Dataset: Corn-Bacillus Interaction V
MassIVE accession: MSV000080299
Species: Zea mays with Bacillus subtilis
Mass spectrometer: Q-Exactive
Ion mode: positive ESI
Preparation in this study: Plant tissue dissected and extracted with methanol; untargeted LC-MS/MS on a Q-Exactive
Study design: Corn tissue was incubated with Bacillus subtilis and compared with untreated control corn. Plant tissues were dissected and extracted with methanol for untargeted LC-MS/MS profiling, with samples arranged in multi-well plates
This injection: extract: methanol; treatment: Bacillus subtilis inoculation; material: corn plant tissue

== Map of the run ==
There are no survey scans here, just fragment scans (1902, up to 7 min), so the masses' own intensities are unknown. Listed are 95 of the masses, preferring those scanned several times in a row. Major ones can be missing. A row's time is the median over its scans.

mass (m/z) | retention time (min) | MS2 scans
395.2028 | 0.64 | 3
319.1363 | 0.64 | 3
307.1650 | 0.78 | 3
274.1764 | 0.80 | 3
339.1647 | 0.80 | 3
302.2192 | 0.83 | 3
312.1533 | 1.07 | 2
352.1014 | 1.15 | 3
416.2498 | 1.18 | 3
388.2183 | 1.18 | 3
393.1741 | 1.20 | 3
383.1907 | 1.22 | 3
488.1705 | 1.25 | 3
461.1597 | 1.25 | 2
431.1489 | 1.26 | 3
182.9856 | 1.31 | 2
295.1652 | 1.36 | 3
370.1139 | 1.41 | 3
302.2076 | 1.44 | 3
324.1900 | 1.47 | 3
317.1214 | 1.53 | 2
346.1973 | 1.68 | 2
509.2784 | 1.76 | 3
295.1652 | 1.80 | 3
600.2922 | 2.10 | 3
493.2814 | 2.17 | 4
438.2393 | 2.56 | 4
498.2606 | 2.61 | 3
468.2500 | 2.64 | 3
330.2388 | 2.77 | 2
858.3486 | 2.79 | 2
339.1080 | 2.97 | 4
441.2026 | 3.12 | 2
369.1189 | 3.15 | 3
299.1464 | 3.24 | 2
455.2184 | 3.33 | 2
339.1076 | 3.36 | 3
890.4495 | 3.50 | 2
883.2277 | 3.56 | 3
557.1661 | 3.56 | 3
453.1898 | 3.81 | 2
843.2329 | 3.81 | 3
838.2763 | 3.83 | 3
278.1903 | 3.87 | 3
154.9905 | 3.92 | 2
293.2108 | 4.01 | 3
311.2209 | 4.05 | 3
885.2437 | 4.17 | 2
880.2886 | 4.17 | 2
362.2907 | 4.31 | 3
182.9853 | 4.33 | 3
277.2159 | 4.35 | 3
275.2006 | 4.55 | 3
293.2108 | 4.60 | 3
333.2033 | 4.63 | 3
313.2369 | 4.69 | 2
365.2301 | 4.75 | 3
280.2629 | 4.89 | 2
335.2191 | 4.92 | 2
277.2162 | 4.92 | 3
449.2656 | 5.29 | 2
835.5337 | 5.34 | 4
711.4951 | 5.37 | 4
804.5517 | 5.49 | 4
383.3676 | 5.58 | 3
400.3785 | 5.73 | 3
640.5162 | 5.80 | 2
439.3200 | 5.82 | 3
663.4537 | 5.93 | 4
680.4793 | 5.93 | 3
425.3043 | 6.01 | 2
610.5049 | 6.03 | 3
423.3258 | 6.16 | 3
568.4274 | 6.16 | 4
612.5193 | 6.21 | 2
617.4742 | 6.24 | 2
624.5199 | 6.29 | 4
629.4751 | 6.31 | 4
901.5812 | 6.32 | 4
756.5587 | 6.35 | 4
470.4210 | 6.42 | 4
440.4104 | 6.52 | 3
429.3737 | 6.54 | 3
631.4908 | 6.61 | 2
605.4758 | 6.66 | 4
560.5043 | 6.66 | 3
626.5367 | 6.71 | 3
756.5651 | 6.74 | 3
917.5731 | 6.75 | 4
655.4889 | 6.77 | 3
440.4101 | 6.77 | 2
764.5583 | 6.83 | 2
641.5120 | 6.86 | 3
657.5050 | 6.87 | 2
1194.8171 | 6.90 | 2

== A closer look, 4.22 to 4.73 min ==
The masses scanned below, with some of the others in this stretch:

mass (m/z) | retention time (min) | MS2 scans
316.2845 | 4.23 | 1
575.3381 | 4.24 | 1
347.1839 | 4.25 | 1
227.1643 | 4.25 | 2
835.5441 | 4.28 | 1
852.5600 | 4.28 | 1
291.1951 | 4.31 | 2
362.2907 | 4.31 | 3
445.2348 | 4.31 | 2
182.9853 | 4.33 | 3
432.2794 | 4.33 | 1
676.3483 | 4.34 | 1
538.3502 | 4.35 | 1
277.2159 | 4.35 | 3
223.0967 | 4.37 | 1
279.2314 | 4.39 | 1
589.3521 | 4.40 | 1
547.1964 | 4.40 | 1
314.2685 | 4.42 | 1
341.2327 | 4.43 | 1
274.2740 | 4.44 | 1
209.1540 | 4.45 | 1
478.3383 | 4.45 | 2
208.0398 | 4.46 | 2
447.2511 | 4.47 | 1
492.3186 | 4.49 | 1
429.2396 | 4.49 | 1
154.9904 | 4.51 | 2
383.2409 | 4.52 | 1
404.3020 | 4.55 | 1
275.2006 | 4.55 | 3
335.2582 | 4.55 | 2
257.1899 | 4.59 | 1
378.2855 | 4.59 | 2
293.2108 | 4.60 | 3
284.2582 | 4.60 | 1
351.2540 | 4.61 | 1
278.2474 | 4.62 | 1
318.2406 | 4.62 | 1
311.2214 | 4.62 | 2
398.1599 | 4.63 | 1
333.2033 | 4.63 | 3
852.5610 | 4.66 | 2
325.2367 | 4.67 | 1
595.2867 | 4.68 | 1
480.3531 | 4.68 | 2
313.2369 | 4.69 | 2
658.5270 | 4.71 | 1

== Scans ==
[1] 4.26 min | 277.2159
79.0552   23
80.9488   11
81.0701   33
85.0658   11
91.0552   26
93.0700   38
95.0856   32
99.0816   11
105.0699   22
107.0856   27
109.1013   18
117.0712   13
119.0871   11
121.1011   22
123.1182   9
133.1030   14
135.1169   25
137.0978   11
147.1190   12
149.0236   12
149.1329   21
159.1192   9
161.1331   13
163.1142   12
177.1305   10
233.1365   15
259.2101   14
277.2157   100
Ion formula C18H29O2+; adduct and structure open.
Annotated peaks:
79.0552 C6H7+
81.0701 C6H9+
85.0658 C5H9O+
91.0552 C7H7+
93.0700 C7H9+
95.0856 C7H11+
105.0699 C8H9+
107.0856 C8H11+
109.1013 C8H13+
121.1011 C9H13+
135.1169 C10H15+
149.1329 C11H17+
161.1331 C12H17+
277.2157 C18H29O2+ precursor

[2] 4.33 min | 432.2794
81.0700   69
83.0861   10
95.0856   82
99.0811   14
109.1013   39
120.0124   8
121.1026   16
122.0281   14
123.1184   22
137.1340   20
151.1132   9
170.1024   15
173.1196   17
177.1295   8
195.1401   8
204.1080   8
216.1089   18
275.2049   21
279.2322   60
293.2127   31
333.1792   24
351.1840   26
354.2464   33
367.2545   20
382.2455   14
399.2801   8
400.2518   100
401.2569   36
Mass differences fit CH4O to 400.2518. Small ions: 109.1013 C8H13+, 99.0811 C6H11O+, 95.0856 C7H11+, 83.0861 C6H11+, 81.0700 C6H9+.

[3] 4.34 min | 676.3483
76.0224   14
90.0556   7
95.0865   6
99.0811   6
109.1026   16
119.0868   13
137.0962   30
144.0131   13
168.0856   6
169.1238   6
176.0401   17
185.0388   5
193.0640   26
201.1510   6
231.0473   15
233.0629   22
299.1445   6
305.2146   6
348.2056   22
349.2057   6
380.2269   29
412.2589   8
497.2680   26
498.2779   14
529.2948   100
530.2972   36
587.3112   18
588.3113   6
Ion formula probably C31H54N3O11S+.
Annotated peaks:
76.0224 C2H6NS+
90.0556 C3H8NO2+
95.0865 C7H11+
99.0811 C6H11O+
137.0962 C9H13O+
176.0401 C9H8N2S+•
305.2146 C16H33O3S+
348.2056 C22H26N3O+
349.2057 C17H33O5S+
498.2779 C28H40N3O3S+
529.2948 C26H45N2O7S+

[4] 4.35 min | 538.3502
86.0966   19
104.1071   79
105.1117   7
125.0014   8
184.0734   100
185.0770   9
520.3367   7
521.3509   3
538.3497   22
[M+H]+ of LPC 18:1;O, C26H52NO8P.
Annotated peaks:
86.0966 C5H12N+
104.1071 C5H14NO+
184.0734 C5H15NO4P+
538.3497 C26H53NO8P+ precursor

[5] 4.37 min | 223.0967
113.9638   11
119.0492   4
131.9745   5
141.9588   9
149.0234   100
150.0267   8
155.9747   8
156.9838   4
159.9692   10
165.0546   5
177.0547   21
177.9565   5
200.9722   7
Diethyl phthalate, CCOC(=O)c1ccccc1C(=O)OCC; C12H14O4, [M+H]+. No standard was run. Likely class: Benzene and substituted derivatives.
Annotated peaks:
149.0234 C8H5O3+ loss of C4H10O
165.0546 C9H9O3+ loss of C3H6O
177.0547 C10H9O3+ loss of C2H6O
Structure candidates for C12H14O4 [M+H]+, most likely first:
0.94 Diethyl phthalate, CCOC(=O)c1ccccc1C(=O)OCC
0.06 other

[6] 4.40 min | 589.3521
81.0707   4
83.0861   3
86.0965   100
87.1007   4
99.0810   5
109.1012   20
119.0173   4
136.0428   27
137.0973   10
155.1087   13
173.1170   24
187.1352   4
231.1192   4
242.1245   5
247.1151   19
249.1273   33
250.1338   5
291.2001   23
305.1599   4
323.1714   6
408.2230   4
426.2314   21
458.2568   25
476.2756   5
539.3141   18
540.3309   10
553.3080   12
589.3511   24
Small ions: 109.1012 C8H13+, 99.0810 C6H11O+, 86.0965 C5H12N+. Often a marker: 86.0965 (leucine or isoleucine immonium); isomers are possible.

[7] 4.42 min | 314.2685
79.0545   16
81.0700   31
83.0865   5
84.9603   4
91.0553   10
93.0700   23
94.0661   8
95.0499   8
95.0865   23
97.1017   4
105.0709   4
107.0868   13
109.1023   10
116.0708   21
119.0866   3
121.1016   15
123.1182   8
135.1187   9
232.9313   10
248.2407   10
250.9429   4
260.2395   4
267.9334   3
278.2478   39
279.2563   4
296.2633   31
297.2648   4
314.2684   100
Ion formula C18H36NO3+; adduct and structure open.
Annotated peaks:
79.0545 C6H7+
81.0700 C6H9+
83.0865 C6H11+
91.0553 C7H7+
93.0700 C7H9+
94.0661 C6H8N+
95.0499 C6H7O+
95.0865 C7H11+
97.1017 C7H13+
105.0709 C8H9+
116.0708 C5H10NO2+
119.0866 C9H11+
121.1016 C9H13+
278.2478 C18H32NO+ loss of 2 H2O
314.2684 C18H36NO3+ precursor

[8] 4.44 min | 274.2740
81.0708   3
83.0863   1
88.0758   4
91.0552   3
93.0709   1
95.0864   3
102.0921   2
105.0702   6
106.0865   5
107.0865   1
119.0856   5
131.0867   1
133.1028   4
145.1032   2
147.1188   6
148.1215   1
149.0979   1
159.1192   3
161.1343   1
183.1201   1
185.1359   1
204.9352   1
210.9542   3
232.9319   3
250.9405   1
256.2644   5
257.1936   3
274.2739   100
Ion formula C16H36NO2+; adduct and structure open.

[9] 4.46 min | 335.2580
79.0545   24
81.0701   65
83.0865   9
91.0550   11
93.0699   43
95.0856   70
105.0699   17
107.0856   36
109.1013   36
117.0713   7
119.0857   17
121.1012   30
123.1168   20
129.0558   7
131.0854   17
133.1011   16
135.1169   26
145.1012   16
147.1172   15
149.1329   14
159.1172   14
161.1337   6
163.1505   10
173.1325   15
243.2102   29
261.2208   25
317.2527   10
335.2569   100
Ion formula C21H35O3+; adduct and structure open.
Annotated peaks:
79.0545 C6H7+
81.0701 C6H9+
83.0865 C6H11+
91.0550 C7H7+
93.0699 C7H9+
95.0856 C7H11+
105.0699 C8H9+
107.0856 C8H11+
109.1013 C8H13+
119.0857 C9H11+
121.1012 C9H13+
123.1168 C9H15+
131.0854 C10H11+
133.1011 C10H13+
135.1169 C10H15+
145.1012 C11H13+
147.1172 C11H15+
149.1329 C11H17+
159.1172 C12H15+
173.1325 C13H17+
243.2102 C18H27+ loss of C3H8O3
261.2208 C18H29O+ loss of C3H6O2
335.2569 C21H35O3+ precursor

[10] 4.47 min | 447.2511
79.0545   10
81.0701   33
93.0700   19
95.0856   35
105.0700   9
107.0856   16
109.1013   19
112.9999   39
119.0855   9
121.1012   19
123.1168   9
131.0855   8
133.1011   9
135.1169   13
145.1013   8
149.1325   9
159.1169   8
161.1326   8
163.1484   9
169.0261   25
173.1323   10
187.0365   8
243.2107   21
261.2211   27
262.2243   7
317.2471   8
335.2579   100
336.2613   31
Likely formula C22H39O7P ([M+H]+, ion C22H40O7P+). Likely class: Glycerophospholipids.
Annotated peaks:
79.0545 C6H7+
81.0701 C6H9+
93.0700 C7H9+
95.0856 C7H11+
105.0700 C8H9+
107.0856 C8H11+
109.1013 C8H13+
112.9999 CH6O4P+
119.0855 C9H11+
121.1012 C9H13+
123.1168 C9H15+
131.0855 C10H11+
133.1011 C10H13+
135.1169 C10H15+
145.1013 C11H13+
149.1325 C11H17+
159.1169 C12H15+
161.1326 C12H17+
163.1484 C12H19+
169.0261 C4H10O5P+
173.1323 C13H17+
187.0365 C4H12O6P+
243.2107 C18H27+
261.2211 C18H29O+
317.2471 C21H33O2+
335.2579 C21H35O3+
Structure candidates for C22H39O7P [M+H]+, most likely first:
0.11 CCC=CCC=CCC=CCCCCCCCC(=O)OCC(O)COP(=O)(O)OC (in silico)
0.04 CCC=CCC=CCC=CCCCCCCCC(=O)OC(CO)COP(=O)(O)OC (in silico)
0.85 other

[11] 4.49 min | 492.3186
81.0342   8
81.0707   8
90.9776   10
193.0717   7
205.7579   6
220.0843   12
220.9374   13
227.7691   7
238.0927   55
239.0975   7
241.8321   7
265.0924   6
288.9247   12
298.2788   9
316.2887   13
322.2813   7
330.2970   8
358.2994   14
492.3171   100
Mass differences fit C6H8O6 to 316.2887. Small ions: 81.0707 C6H9+, 81.0342 C5H5O+.

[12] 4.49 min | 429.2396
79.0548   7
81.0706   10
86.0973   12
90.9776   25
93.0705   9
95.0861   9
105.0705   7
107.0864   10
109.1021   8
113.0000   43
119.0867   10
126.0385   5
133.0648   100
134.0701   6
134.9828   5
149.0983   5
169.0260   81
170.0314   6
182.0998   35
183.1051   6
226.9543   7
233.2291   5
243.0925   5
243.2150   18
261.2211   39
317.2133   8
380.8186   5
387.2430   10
Small ions: 109.1021 C8H13+, 107.0864 C8H11+, 105.0705 C8H9+, 95.0861 C7H11+, 93.0705 C7H9+, 86.0973 C5H12N+, 81.0706 C6H9+, 79.0548 C6H7+.

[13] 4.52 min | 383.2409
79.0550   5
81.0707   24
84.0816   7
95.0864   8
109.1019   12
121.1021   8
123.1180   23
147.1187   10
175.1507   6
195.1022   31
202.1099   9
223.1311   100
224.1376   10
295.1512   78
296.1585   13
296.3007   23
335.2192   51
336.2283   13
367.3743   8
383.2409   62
Likely formula C19H36O6 ([M+Na]+, ion C19H36NaO6+). Another ion of the same compound would help confirm this.
Annotated peaks:
79.0550 C6H7+
81.0707 C6H9+
95.0864 C7H11+
109.1019 C8H13+
121.1021 C9H13+
195.1022 C11H15O3+
223.1311 C11H20NaO3+
295.1512 C14H24NaO5+ loss of C5H12O
335.2192 C18H32NaO4+ loss of CH4O2
383.2409 C19H36NaO6+ precursor

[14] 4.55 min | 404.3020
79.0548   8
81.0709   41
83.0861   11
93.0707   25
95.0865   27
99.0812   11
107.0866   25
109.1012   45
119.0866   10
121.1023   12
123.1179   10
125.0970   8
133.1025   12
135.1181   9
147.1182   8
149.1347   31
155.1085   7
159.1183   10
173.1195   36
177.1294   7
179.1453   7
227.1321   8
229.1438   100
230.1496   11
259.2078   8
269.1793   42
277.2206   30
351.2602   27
Ion formula C21H42NO6+; adduct and structure open.
Annotated peaks:
79.0548 C6H7+
81.0709 C6H9+
83.0861 C6H11+
93.0707 C7H9+
95.0865 C7H11+
99.0812 C6H11O+
109.1012 C8H13+
119.0866 C9H11+
123.1179 C9H15+
125.0970 C8H13O+
173.1195 C12H15N+•
229.1438 C12H21O4+

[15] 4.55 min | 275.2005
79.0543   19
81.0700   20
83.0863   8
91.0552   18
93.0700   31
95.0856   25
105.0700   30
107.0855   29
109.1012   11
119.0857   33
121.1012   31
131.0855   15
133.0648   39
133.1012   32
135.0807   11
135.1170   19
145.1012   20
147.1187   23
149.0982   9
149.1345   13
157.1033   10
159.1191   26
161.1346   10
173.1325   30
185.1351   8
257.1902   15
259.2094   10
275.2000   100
Ion formula C18H27O2+; adduct and structure open. Likely class: Fatty Acyls.
Annotated peaks:
79.0543 C6H7+
81.0700 C6H9+
83.0863 C6H11+
91.0552 C7H7+
93.0700 C7H9+
95.0856 C7H11+
105.0700 C8H9+
107.0855 C8H11+
109.1012 C8H13+
119.0857 C9H11+
121.1012 C9H13+
131.0855 C10H11+
133.0648 C9H9O+
133.1012 C10H13+
135.0807 C9H11O+
135.1170 C10H15+
145.1012 C11H13+
173.1325 C13H17+
257.1902 C18H25O+ loss of H2O
275.2000 C18H27O2+ precursor

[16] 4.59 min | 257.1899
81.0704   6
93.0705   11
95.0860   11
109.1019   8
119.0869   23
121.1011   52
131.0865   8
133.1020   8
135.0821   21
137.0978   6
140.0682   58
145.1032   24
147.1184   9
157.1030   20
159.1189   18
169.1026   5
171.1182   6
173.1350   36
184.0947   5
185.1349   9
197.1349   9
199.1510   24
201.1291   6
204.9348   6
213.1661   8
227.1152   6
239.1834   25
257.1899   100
Ion formula C18H25O+; adduct and structure open. Another ion of the same compound would help confirm this.

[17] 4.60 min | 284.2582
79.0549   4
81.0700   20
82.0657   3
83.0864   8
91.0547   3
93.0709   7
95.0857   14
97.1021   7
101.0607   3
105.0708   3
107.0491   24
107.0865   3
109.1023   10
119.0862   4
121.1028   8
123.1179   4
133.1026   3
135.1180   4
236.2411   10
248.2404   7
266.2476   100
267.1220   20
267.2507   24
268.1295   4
Ion formula C17H34NO2+; adduct and structure open.
Annotated peaks:
81.0700 C6H9+
83.0864 C6H11+
93.0709 C7H9+
95.0857 C7H11+
97.1021 C7H13+
107.0491 C7H7O+
119.0862 C9H11+
266.2476 C17H32NO+ loss of H2O

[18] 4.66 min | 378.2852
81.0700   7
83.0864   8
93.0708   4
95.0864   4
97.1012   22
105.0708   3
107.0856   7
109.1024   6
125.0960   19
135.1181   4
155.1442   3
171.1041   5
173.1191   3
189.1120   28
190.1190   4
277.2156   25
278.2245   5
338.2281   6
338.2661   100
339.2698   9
Elutes with scan 13, and together they fit one molecule, C19H36O6, as [M+Na]+ there and [M+NH4]+ here. The ion is then C19H40NO6+.

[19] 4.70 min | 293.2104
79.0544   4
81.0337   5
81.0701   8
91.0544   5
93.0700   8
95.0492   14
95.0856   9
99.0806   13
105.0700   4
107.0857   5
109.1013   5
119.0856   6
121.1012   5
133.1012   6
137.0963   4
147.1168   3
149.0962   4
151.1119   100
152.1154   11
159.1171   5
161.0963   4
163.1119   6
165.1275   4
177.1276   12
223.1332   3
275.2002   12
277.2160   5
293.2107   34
Ion formula C18H29O3+; adduct and structure open.
Annotated peaks:
81.0337 C5H5O+
81.0701 C6H9+
91.0544 C7H7+
93.0700 C7H9+
95.0492 C6H7O+
95.0856 C7H11+
99.0806 C6H11O+
105.0700 C8H9+
107.0857 C8H11+
109.1013 C8H13+
119.0856 C9H11+
121.1012 C9H13+
133.1012 C10H13+
137.0963 C9H13O+
151.1119 C10H15O+
159.1171 C12H15+
163.1119 C11H15O+
177.1276 C12H17O+
275.2002 C18H27O2+ loss of H2O
293.2107 C18H29O3+ precursor

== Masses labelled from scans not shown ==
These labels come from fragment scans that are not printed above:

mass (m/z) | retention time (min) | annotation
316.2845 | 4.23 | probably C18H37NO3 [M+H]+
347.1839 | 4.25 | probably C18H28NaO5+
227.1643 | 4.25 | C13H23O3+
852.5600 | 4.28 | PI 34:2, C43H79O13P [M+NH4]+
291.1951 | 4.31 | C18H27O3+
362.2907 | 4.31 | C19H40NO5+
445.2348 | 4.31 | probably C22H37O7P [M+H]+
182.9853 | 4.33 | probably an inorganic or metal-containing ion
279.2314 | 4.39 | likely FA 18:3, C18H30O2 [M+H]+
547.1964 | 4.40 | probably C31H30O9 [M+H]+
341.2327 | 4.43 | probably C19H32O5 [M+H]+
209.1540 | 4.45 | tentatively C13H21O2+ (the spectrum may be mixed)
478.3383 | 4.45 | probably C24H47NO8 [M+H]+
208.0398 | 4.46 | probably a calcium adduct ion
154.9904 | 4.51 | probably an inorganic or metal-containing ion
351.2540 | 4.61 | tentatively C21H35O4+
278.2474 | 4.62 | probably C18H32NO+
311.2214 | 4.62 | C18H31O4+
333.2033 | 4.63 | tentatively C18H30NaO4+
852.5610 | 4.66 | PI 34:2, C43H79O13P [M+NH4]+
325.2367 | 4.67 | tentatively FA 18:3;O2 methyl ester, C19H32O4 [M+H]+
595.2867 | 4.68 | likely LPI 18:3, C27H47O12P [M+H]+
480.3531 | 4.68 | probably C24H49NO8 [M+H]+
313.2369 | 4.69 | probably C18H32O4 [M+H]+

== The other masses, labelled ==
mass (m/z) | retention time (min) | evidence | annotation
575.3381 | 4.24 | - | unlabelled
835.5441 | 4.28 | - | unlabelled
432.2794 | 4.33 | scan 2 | unlabelled
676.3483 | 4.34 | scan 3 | tentatively C31H54N3O11S+
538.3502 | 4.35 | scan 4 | LPC 18:1;O, C26H52NO8P [M+H]+
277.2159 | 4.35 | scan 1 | C18H29O2+
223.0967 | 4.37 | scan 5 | Diethyl phthalate, C12H14O4 [M+H]+, usually a lab contaminant
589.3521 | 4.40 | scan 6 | unlabelled
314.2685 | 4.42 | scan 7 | C18H36NO3+
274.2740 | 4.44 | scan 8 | probably C16H36NO2+
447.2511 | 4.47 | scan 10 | probably C22H39O7P [M+H]+
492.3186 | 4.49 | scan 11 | unlabelled
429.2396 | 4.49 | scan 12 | unlabelled
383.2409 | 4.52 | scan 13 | probably C19H36O6 [M+Na]+
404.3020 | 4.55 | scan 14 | C21H42NO6+
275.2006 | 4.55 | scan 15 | C18H27O2+
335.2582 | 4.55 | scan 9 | C21H35O3+
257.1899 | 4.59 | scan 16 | probably C18H25O+
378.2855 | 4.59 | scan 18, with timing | probably [M+NH4]+ of the molecule that gives 383.2409 (C19H36O6)
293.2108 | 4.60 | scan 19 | C18H29O3+
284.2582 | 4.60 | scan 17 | C17H34NO2+
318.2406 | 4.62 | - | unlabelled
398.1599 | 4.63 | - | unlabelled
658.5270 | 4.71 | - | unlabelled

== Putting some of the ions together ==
- At 4.52 min, 2 masses probably come from one molecule, C19H36O6: 383.2409 [M+Na]+ and 378.2855 [M+NH4]+.